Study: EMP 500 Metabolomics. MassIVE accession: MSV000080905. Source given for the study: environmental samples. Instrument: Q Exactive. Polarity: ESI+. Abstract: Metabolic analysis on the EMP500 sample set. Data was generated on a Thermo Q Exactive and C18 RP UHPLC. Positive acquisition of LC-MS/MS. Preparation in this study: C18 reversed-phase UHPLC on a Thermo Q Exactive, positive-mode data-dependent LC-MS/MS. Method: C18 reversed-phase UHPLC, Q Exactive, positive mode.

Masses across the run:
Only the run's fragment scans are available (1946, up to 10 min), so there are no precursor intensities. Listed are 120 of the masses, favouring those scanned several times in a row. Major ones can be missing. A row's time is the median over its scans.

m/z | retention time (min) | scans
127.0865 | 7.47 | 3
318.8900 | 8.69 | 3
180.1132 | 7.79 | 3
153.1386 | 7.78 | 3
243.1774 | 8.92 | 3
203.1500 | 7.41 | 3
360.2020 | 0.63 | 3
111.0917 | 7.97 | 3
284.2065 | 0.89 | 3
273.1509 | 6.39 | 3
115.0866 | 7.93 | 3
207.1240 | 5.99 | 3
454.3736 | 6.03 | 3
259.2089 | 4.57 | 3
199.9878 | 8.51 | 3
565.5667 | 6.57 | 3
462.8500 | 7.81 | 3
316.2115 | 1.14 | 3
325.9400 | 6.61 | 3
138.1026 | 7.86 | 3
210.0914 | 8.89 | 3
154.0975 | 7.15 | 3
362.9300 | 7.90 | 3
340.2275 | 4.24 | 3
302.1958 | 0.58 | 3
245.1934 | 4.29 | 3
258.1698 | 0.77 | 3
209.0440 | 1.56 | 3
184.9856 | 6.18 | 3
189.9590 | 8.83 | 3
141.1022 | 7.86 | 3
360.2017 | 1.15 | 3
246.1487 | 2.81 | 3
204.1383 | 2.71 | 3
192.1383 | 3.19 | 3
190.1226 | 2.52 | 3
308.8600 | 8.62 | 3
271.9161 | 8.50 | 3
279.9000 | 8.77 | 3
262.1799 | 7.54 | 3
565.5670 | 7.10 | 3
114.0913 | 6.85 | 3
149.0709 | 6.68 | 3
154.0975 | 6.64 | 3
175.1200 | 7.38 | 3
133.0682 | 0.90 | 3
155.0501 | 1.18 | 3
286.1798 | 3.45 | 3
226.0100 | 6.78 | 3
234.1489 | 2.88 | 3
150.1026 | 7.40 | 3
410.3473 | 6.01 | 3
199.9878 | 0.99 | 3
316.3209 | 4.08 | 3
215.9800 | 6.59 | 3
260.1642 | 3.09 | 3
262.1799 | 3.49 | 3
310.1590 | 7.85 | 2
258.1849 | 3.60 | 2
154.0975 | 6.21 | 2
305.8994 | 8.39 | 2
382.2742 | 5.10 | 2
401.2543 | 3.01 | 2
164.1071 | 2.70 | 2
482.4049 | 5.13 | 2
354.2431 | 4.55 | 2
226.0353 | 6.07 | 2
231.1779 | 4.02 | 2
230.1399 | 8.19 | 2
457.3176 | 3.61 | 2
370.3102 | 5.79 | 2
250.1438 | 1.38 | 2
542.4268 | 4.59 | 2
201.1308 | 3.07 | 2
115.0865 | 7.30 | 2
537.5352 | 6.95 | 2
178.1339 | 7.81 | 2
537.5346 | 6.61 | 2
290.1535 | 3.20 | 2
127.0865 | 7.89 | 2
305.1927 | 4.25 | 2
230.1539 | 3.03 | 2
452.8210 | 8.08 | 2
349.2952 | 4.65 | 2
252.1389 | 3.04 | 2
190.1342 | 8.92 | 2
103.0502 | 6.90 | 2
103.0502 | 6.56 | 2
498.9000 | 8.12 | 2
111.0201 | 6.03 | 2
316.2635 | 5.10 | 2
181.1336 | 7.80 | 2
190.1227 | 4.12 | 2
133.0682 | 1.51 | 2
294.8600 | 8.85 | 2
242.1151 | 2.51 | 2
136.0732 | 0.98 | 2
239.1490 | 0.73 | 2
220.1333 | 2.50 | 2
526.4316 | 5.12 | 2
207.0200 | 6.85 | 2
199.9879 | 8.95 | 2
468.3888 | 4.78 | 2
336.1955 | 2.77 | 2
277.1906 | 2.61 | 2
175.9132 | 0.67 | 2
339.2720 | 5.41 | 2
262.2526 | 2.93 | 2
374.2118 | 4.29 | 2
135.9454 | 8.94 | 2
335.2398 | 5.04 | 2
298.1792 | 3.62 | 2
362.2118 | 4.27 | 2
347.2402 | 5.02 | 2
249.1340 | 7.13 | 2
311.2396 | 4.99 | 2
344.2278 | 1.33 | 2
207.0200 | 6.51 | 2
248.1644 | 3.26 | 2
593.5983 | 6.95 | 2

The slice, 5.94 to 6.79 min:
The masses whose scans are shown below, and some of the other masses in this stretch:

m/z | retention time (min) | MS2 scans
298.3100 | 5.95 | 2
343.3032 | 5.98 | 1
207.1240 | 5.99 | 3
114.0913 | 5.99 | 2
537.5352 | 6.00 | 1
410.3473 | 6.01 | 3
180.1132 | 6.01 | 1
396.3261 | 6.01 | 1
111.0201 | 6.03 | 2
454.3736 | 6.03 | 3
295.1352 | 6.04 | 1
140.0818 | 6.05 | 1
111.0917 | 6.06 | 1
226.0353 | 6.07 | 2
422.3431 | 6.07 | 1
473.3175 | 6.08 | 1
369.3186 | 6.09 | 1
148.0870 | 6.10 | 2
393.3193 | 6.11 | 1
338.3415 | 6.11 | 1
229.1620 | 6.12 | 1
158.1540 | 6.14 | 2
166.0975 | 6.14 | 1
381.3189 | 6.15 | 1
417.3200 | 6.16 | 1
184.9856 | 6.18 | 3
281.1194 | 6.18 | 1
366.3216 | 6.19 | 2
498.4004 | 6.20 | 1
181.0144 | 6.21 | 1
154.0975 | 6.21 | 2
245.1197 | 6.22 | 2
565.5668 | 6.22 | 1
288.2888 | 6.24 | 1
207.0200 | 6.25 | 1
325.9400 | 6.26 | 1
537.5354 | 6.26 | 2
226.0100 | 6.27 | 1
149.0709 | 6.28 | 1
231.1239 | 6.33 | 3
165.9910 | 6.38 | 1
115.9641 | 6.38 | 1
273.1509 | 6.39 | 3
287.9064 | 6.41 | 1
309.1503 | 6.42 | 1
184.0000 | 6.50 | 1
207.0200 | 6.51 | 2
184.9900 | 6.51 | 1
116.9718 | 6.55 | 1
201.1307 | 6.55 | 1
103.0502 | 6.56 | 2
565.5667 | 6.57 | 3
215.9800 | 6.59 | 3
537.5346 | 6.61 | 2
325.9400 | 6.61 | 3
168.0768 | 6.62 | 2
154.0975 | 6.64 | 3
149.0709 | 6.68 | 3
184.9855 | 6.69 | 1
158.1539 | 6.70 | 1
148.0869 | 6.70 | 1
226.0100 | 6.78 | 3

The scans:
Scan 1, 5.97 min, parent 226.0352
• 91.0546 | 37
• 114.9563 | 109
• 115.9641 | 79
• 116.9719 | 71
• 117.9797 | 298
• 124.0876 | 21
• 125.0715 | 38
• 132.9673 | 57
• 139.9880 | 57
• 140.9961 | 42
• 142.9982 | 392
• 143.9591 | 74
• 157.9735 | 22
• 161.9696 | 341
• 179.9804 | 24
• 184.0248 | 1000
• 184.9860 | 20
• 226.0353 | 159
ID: Likely inorganic or metal-containing ion. A better scan would help confirm this. Estimated probability 0.78.

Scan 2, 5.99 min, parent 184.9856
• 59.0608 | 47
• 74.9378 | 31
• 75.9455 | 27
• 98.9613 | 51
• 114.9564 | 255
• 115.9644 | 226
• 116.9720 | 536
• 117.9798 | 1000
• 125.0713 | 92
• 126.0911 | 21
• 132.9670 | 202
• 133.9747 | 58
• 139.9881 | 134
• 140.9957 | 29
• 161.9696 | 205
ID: Likely inorganic or metal-containing ion. Estimated probability 0.80.

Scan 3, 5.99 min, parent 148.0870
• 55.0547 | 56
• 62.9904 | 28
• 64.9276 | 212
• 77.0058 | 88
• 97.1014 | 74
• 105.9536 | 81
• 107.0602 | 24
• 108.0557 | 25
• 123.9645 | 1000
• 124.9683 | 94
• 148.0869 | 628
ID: Ion formula probably C8H10N3+. A better scan would help confirm this. Some main peaks are unassigned, so the spectrum may be mixed.

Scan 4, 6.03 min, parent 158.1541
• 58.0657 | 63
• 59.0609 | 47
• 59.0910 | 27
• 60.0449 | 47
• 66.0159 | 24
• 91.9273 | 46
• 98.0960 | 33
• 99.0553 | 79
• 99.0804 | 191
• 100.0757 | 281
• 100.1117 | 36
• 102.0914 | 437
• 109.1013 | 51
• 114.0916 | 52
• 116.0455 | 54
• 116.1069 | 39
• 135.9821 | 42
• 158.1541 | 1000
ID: The ion is C9H20NO+. Estimated probability 0.98.
Peak assignments: m/z 58.0657 C3H8N+; m/z 60.0449 C2H6NO+ (loss of C7H14); m/z 98.0960 C6H12N+ (loss of C3H8O); m/z 99.0804 C6H11O+ (loss of C3H9N); m/z 100.0757 C5H10NO+ (loss of C4H10); m/z 100.1117 C6H14N+ (loss of C3H6O); m/z 102.0914 C5H12NO+ (loss of C4H8); m/z 109.1013 C8H13+; m/z 114.0916 C6H12NO+ (loss of C3H8); m/z 116.1069 C6H14NO+ (loss of C3H6); m/z 158.1541 precursor

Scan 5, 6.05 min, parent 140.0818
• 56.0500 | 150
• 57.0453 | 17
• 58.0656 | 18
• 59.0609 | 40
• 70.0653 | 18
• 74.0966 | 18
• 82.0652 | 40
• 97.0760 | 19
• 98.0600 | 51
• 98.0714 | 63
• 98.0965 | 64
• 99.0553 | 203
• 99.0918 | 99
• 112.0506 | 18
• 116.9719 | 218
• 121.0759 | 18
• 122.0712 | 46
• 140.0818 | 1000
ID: The ion is C6H10N3O+. Estimated probability 0.99.
Peak assignments: m/z 56.0500 C3H6N+ (loss of C3H4N2O); m/z 57.0453 C2H5N2+ (loss of C4H5NO); m/z 58.0656 C3H8N+ (loss of C3H2N2O); m/z 59.0609 C2H7N2+ (loss of C4H3NO); m/z 70.0653 C4H8N+ (loss of C2H2N2O); m/z 82.0652 C5H8N+ (loss of CH2N2O); m/z 97.0760 C5H9N2+ (loss of HNCO); m/z 98.0600 C5H8NO+ (loss of CH2N2); m/z 98.0714 C4H8N3+ (loss of C2H2O); m/z 99.0553 C4H7N2O+ (loss of C2H3N); m/z 112.0506 C4H6N3O+ (loss of C2H4); m/z 122.0712 C6H8N3+ (loss of H2O); m/z 140.0818 precursor

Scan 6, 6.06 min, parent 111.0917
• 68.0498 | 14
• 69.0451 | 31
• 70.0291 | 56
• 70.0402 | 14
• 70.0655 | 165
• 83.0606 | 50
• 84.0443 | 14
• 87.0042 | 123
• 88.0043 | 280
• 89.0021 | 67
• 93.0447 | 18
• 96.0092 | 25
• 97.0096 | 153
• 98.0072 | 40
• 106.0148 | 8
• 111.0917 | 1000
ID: The ion is C6H11N2+. A better scan would help confirm this.

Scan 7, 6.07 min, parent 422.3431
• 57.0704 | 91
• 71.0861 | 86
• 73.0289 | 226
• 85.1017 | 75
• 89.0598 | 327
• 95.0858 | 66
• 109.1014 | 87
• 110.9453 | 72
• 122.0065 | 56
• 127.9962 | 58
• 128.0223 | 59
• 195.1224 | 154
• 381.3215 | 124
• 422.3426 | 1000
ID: Low-mass fragments fit 109.1014 C8H13+, 95.0858 C7H11+, 89.0598 C4H9O2+, 85.1017 C6H13+, 73.0289 C3H5O2+, 71.0861 C5H11+, 57.0704 C4H9+. Commonly read as 89.0598 (polyethylene glycol unit), though other structures fit. Formula: undetermined. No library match.

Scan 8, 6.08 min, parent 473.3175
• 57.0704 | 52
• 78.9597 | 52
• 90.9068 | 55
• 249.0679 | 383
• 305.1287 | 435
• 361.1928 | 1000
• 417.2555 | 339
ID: Likely formula C29H45O3P ([M+H]+, ion C29H46O3P+). Estimated probability 0.92. Class: Benzene and substituted derivatives.
Peak assignments: m/z 57.0704 C4H9+; m/z 249.0679 C13H14O3P+; m/z 305.1287 C17H22O3P+; m/z 361.1928 C21H30O3P+; m/z 417.2555 C25H38O3P+ (loss of C4H8)
Ranked candidates for C29H45O3P [M+H]+: 0.25 CC(C)(C)c1ccc(OP(C)(=O)Oc2ccc(C(C)(C)C)cc2C(C)(C)C)c(C(C)(C)C)c1; 0.14 bis(2,4-ditert-butylphenyl) methyl phosphite, COP(Oc1ccc(C(C)(C)C)cc1C(C)(C)C)Oc1ccc(C(C)(C)C)cc1C(C)(C)C; 0.11 Cc1cc(C(C)(C)C)c(OP(O)Oc2ccc(C(C)(C)C)cc2C(C)(C)C)c(C(C)(C)C)c1; 0.50 none of these

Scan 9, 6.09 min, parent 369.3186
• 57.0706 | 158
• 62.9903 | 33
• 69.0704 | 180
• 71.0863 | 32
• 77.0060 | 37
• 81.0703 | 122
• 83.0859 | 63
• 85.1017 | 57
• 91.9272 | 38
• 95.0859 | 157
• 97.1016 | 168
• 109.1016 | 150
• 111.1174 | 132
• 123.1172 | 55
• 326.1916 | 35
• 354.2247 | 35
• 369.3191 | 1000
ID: Low-mass fragments fit 123.1172 C9H15+, 111.1174 C8H15+, 109.1016 C8H13+, 97.1016 C7H13+, 95.0859 C7H11+, 85.1017 C6H13+, 83.0859 C6H11+, 81.0703 C6H9+, 71.0863 C5H11+, 69.0704 C5H9+, 57.0706 C4H9+. Tentative formulas, best first: C23H45OS+, score 0.47. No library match.

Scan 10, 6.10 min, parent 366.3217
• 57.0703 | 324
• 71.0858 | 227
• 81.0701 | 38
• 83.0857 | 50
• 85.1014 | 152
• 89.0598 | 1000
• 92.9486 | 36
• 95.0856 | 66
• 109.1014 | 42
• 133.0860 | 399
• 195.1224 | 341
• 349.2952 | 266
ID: Likely formula C19H40O5 ([M+NH4]+, ion C19H44NO5+). Estimated probability 0.98. Class: Organooxygen compounds.
Peak assignments: m/z 57.0703 C4H9+; m/z 71.0858 C5H11+; m/z 83.0857 C6H11+; m/z 85.1014 C6H13+; m/z 95.0856 C7H11+; m/z 109.1014 C8H13+; m/z 195.1224 C8H19O5+; m/z 349.2952 C19H41O5+ (loss of NH3)
Ranked candidates for C19H40O5 [M+NH4]+: 0.50 2-[2-[2-(2-undecoxyethoxy)ethoxy]ethoxy]ethanol, CCCCCCCCCCCOCCOCCOCCOCCO; 0.04 2-[2-[2-[2-(9-methyldecoxy)ethoxy]ethoxy]ethoxy]ethanol, CC(C)CCCCCCCCOCCOCCOCCOCCO; 0.46 none of these

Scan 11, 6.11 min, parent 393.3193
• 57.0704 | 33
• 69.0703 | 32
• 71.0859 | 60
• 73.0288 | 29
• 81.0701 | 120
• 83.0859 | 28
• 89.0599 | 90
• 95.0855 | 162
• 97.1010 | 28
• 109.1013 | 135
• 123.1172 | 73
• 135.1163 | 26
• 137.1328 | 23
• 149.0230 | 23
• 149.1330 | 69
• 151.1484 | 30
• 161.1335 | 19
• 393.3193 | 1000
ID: Low-mass fragments fit 151.1484 C11H19+, 149.1330 C11H17+, 137.1328 C10H17+, 135.1163 C10H15+, 123.1172 C9H15+, 109.1013 C8H13+, 97.1010 C7H13+, 95.0855 C7H11+, 89.0599 C4H9O2+, 83.0859 C6H11+, 81.0701 C6H9+, 73.0288 C3H5O2+, 71.0859 C5H11+, 69.0703 C5H9+, 57.0704 C4H9+. Commonly read as 89.0599 (polyethylene glycol unit), though other structures fit. Tentative formulas, best first: C21H45O6+, score 0.21. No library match.

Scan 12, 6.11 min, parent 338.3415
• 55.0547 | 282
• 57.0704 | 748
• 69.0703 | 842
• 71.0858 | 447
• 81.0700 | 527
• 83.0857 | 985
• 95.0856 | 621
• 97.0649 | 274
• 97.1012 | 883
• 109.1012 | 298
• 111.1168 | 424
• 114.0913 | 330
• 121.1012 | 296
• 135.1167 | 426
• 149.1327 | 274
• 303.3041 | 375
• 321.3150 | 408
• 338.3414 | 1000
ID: Likely formula C22H43NO ([M+H]+, ion C22H44NO+). Estimated probability 0.95. Class: Fatty Acyls.
Peak assignments: m/z 55.0547 C4H7+; m/z 57.0704 C4H9+; m/z 69.0703 C5H9+; m/z 71.0858 C5H11+; m/z 81.0700 C6H9+; m/z 83.0857 C6H11+; m/z 95.0856 C7H11+; m/z 97.0649 C6H9O+; m/z 97.1012 C7H13+; m/z 109.1012 C8H13+; m/z 111.1168 C8H15+; m/z 114.0913 C6H12NO+; m/z 121.1012 C9H13+; m/z 135.1167 C10H15+; m/z 149.1327 C11H17+; m/z 303.3041 C22H39+ (loss of H2O + NH3); m/z 321.3150 C22H41O+ (loss of NH3); m/z 338.3414 precursor

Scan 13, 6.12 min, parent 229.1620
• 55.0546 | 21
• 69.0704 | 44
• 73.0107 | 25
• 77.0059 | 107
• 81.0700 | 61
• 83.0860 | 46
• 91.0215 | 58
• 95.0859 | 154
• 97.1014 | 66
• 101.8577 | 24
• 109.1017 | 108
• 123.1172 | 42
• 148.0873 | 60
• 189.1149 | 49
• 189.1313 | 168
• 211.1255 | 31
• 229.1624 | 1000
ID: Likely formula C13H24OS ([M+H]+, ion C13H25OS+). A better scan would help confirm this. Estimated probability 0.76.
Peak assignments: m/z 55.0546 C4H7+; m/z 69.0704 C5H9+; m/z 73.0107 C3H5S+; m/z 77.0059 C2H5OS+; m/z 81.0700 C6H9+; m/z 83.0860 C6H11+; m/z 91.0215 C3H7OS+; m/z 95.0859 C7H11+; m/z 97.1014 C7H13+; m/z 109.1017 C8H13+; m/z 123.1172 C9H15+; m/z 189.1313 C10H21OS+ (loss of C3H4); m/z 229.1624 precursor

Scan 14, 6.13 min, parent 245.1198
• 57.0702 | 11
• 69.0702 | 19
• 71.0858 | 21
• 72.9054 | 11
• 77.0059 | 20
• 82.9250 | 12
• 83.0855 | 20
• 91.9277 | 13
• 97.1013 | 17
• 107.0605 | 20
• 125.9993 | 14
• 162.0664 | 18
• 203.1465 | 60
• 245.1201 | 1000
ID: Low-mass fragments fit 97.1013 C7H13+, 83.0855 C6H11+, 71.0858 C5H11+, 69.0702 C5H9+, 57.0702 C4H9+. Formula: undetermined. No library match.

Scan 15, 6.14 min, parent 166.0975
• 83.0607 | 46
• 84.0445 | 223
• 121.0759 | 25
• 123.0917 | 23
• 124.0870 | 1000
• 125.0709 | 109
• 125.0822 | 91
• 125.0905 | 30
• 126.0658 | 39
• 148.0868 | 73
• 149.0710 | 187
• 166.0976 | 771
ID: The ion is C8H12N3O+. Estimated probability 1.00.
Peak assignments: m/z 83.0607 C4H7N2+ (loss of C4H5NO); m/z 84.0445 C4H6NO+ (loss of C4H6N2); m/z 124.0870 C6H10N3+ (loss of C2H2O); m/z 125.0709 C6H9N2O+ (loss of C2H3N); m/z 148.0868 C8H10N3+ (loss of H2O); m/z 149.0710 C8H9N2O+ (loss of NH3); m/z 166.0976 precursor

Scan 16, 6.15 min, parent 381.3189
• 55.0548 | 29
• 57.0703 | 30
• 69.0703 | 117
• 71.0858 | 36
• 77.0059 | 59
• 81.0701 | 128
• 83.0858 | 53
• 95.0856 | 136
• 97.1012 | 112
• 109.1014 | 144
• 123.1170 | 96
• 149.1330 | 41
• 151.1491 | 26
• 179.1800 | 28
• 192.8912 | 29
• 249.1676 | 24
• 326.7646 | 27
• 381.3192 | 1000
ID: Low-mass fragments fit 151.1491 C11H19+, 149.1330 C11H17+, 123.1170 C9H15+, 109.1014 C8H13+, 97.1012 C7H13+, 95.0856 C7H11+, 83.0858 C6H11+, 81.0701 C6H9+, 71.0858 C5H11+, 69.0703 C5H9+, 57.0703 C4H9+, 55.0548 C4H7+. Tentative formulas, best first: C24H45OS+, score 0.45. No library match.

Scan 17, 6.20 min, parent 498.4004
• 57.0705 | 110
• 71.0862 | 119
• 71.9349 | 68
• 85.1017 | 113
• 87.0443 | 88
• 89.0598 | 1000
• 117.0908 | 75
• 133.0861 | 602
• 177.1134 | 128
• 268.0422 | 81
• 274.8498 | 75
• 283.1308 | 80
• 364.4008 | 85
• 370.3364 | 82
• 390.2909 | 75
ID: [M+NH4]+ of C25H52O8; a weak lead is CCCCCCCCCCCOCCOCCOCCOCCOCCOCCOCCO or something close to it. Estimated probability 0.67. Class: Organooxygen compounds.
Peak assignments: m/z 57.0705 C4H9+; m/z 71.0862 C5H11+; m/z 85.1017 C6H13+; m/z 87.0443 C4H7O2+; m/z 89.0598 C4H9O2+; m/z 117.0908 C6H13O2+; m/z 133.0861 C6H13O3+

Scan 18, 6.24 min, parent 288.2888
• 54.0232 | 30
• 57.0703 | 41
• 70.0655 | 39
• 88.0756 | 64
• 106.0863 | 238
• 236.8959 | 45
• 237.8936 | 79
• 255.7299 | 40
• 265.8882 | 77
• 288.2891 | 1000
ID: Ion formula probably C17H38NO2+. Estimated probability 0.78.
Peak assignments: m/z 57.0703 C4H9+; m/z 70.0655 C4H8N+; m/z 88.0756 C4H10NO+; m/z 106.0863 C4H12NO2+; m/z 288.2891 precursor

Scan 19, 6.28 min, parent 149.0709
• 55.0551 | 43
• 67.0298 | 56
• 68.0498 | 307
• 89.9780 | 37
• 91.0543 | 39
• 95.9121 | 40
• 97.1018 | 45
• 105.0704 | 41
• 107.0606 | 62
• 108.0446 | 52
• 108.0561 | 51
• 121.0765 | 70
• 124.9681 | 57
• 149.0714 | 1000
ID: The ion is C8H9N2O+. Estimated probability 1.00.
Peak assignments: m/z 55.0551 C4H7+ (loss of C4H2N2O); m/z 67.0298 C3H3N2+ (loss of C5H6O); m/z 68.0498 C4H6N+ (loss of C4H3NO); m/z 91.0543 C7H7+ (loss of CH2N2O); m/z 107.0606 C6H7N2+ (loss of C2H2O); m/z 108.0446 C6H6NO+ (loss of C2H3N); m/z 108.0561 C7H8O+•; m/z 121.0765 C7H9N2+ (loss of CO); m/z 149.0714 precursor

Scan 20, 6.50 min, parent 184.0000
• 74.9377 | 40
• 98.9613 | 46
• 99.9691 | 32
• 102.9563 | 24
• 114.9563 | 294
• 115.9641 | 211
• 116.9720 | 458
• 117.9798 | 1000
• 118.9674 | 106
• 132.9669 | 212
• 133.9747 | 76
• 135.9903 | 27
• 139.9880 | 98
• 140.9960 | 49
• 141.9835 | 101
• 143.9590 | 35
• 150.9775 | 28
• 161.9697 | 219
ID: Likely inorganic or metal-containing ion. Estimated probability 0.80.

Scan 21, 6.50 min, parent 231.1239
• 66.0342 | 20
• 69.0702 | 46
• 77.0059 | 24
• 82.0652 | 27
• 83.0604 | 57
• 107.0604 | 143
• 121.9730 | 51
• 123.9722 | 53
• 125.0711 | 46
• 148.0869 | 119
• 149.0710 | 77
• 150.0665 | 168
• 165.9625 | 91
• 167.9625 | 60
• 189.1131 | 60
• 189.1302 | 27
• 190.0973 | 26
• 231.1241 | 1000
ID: Likely formula C12H14N4O ([M+H]+, ion C12H15N4O+). Estimated probability 0.94.
Peak assignments: m/z 66.0342 C4H4N+; m/z 69.0702 C5H9+; m/z 82.0652 C5H8N+; m/z 83.0604 C4H7N2+; m/z 107.0604 C6H7N2+; m/z 125.0711 C6H9N2O+; m/z 148.0869 C8H10N3+ (loss of C4H5NO); m/z 149.0710 C8H9N2O+ (loss of C4H6N2); m/z 150.0665 C7H8N3O+ (loss of C5H7N); m/z 189.1131 C10H13N4+ (loss of C2H2O); m/z 190.0973 C10H12N3O+ (loss of C2H3N); m/z 231.1241 precursor
Ranked candidates for C12H14N4O [M+H]+: 0.06 Cc1cc(-n2c(C)nc(C)cc2=O)nc(C)n1 (in silico); 0.04 Cc1cc(N2N=C(C3CC3)CC2=O)nc(C)n1; 0.90 none of these

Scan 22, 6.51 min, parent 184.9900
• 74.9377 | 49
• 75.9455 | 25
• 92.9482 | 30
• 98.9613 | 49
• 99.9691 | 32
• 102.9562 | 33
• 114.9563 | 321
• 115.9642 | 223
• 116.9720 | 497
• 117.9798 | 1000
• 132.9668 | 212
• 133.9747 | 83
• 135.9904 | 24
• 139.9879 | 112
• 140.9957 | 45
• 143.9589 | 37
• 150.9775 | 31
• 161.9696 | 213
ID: Likely inorganic or metal-containing ion. Estimated probability 0.80.

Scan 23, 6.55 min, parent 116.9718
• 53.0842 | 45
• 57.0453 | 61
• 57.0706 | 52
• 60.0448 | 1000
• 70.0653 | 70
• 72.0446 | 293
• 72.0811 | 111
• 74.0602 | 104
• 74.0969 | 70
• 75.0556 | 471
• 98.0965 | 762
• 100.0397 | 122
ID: Formula: undetermined. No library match.

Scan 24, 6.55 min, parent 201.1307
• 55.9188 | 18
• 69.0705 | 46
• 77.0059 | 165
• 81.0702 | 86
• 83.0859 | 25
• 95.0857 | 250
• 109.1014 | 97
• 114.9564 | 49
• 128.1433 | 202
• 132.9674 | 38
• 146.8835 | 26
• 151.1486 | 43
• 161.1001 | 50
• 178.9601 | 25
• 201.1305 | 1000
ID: Ion formula probably C11H21OS+. Estimated probability 0.71.
Peak assignments: m/z 69.0705 C5H9+; m/z 77.0059 C2H5OS+; m/z 81.0702 C6H9+; m/z 83.0859 C6H11+; m/z 95.0857 C7H11+; m/z 109.1014 C8H13+ (loss of C3H8OS); m/z 151.1486 C11H19+ (loss of H2OS); m/z 161.1001 C8H17OS+ (loss of C3H4); m/z 201.1305 precursor

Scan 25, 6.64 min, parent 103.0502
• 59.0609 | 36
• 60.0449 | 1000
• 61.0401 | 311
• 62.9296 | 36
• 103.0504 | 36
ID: Likely Acetylurea, CC(=O)NC(N)=O (C3H6N2O2, [M+H]+). Estimated probability 0.80.
Peak assignments: m/z 60.0449 C2H6NO+ (loss of HNCO); m/z 103.0504 precursor
Ranked candidates for C3H6N2O2 [M+H]+: 0.80 Acetylurea, CC(=O)NC(N)=O; 0.20 none of these

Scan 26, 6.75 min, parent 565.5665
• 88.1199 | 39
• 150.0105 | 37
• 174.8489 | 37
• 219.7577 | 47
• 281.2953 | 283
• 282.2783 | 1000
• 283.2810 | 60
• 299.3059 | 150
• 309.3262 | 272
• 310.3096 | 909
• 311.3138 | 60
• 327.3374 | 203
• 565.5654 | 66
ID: Likely N-[2-(hexadecanoylamino)ethyl]octadecanamide, CCCCCCCCCCCCCCCCCC(=O)NCCNC(=O)CCCCCCCCCCCCCCC or a close isomer (C36H72N2O2, [M+H]+). Estimated probability 0.73. Class: Fatty Acyls.
Peak assignments: m/z 281.2953 C18H37N2+; m/z 282.2783 C18H36NO+; m/z 299.3059 C18H39N2O+; m/z 309.3262 C20H41N2+; m/z 310.3096 C20H40NO+; m/z 327.3374 C20H43N2O+; m/z 565.5654 precursor

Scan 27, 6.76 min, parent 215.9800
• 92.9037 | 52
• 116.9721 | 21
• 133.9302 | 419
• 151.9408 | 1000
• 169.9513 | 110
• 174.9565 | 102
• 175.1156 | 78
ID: Likely inorganic or metal-containing ion. Estimated probability 0.80.

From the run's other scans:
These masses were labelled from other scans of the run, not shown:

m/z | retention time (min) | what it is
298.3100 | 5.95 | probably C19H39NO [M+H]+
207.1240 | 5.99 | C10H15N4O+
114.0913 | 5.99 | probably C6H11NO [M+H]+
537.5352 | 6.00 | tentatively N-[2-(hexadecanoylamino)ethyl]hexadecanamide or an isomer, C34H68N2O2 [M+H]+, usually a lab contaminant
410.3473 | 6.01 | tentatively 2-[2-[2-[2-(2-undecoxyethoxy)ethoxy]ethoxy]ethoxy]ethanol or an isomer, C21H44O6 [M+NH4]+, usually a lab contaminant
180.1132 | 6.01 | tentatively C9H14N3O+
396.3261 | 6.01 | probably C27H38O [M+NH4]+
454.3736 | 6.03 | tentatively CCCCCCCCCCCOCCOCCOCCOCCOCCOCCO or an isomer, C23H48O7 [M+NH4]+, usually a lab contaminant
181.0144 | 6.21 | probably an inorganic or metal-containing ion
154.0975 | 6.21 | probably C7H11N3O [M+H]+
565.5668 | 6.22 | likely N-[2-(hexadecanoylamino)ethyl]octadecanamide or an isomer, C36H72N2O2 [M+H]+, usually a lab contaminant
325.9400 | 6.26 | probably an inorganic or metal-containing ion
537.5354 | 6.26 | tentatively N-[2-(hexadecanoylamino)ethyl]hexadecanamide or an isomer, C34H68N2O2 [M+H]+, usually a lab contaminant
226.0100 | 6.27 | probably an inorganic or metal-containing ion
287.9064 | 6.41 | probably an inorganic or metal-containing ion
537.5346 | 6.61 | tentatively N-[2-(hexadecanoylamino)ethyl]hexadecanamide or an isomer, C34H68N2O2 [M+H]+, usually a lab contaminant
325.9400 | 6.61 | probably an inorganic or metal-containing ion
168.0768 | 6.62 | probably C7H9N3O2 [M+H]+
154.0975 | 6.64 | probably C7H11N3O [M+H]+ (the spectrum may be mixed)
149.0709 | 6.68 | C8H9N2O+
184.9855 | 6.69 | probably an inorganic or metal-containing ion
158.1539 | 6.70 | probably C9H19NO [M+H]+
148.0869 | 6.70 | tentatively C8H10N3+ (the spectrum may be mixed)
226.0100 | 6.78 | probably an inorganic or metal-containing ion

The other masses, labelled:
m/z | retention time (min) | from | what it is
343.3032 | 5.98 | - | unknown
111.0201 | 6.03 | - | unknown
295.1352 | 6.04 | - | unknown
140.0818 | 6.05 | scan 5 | C6H10N3O+
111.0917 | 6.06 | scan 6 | probably C6H11N2+
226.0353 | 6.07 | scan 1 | probably an inorganic or metal-containing ion
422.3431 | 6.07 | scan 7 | unknown
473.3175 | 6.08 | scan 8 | probably C29H45O3P [M+H]+
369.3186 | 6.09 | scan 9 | unknown
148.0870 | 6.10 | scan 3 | tentatively C8H10N3+ (the spectrum may be mixed)
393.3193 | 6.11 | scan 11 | unknown
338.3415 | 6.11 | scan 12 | probably C22H43NO [M+H]+
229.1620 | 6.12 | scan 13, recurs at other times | probably C13H24OS [M+H]+ (perhaps background, or a peak's tail)
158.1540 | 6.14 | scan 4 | C9H20NO+
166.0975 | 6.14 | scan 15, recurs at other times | C8H12N3O+ (perhaps background, or a peak's tail)
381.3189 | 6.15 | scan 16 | unknown
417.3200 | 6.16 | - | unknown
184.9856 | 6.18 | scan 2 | probably an inorganic or metal-containing ion
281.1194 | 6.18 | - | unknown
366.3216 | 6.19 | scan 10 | probably C19H40O5 [M+NH4]+
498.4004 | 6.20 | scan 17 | tentatively CCCCCCCCCCCOCCOCCOCCOCCOCCOCCOCCO or an isomer, C25H52O8 [M+NH4]+, usually a lab contaminant
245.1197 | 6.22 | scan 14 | unknown
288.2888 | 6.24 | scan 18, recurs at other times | tentatively C17H38NO2+ (perhaps background, or a peak's tail)
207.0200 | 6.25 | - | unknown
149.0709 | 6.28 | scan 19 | C8H9N2O+
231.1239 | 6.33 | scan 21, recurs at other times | probably C12H14N4O [M+H]+ (perhaps background, or a peak's tail)
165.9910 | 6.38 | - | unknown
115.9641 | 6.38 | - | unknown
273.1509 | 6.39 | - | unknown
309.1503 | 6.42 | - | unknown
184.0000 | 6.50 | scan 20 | probably an inorganic or metal-containing ion
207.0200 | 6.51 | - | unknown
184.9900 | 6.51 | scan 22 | probably an inorganic or metal-containing ion
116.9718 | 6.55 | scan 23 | unknown
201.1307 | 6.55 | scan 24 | tentatively C11H21OS+
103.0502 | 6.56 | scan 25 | likely Acetylurea, C3H6N2O2 [M+H]+
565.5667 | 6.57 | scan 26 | likely N-[2-(hexadecanoylamino)ethyl]octadecanamide or an isomer, C36H72N2O2 [M+H]+, usually a lab contaminant
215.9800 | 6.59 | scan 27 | probably an inorganic or metal-containing ion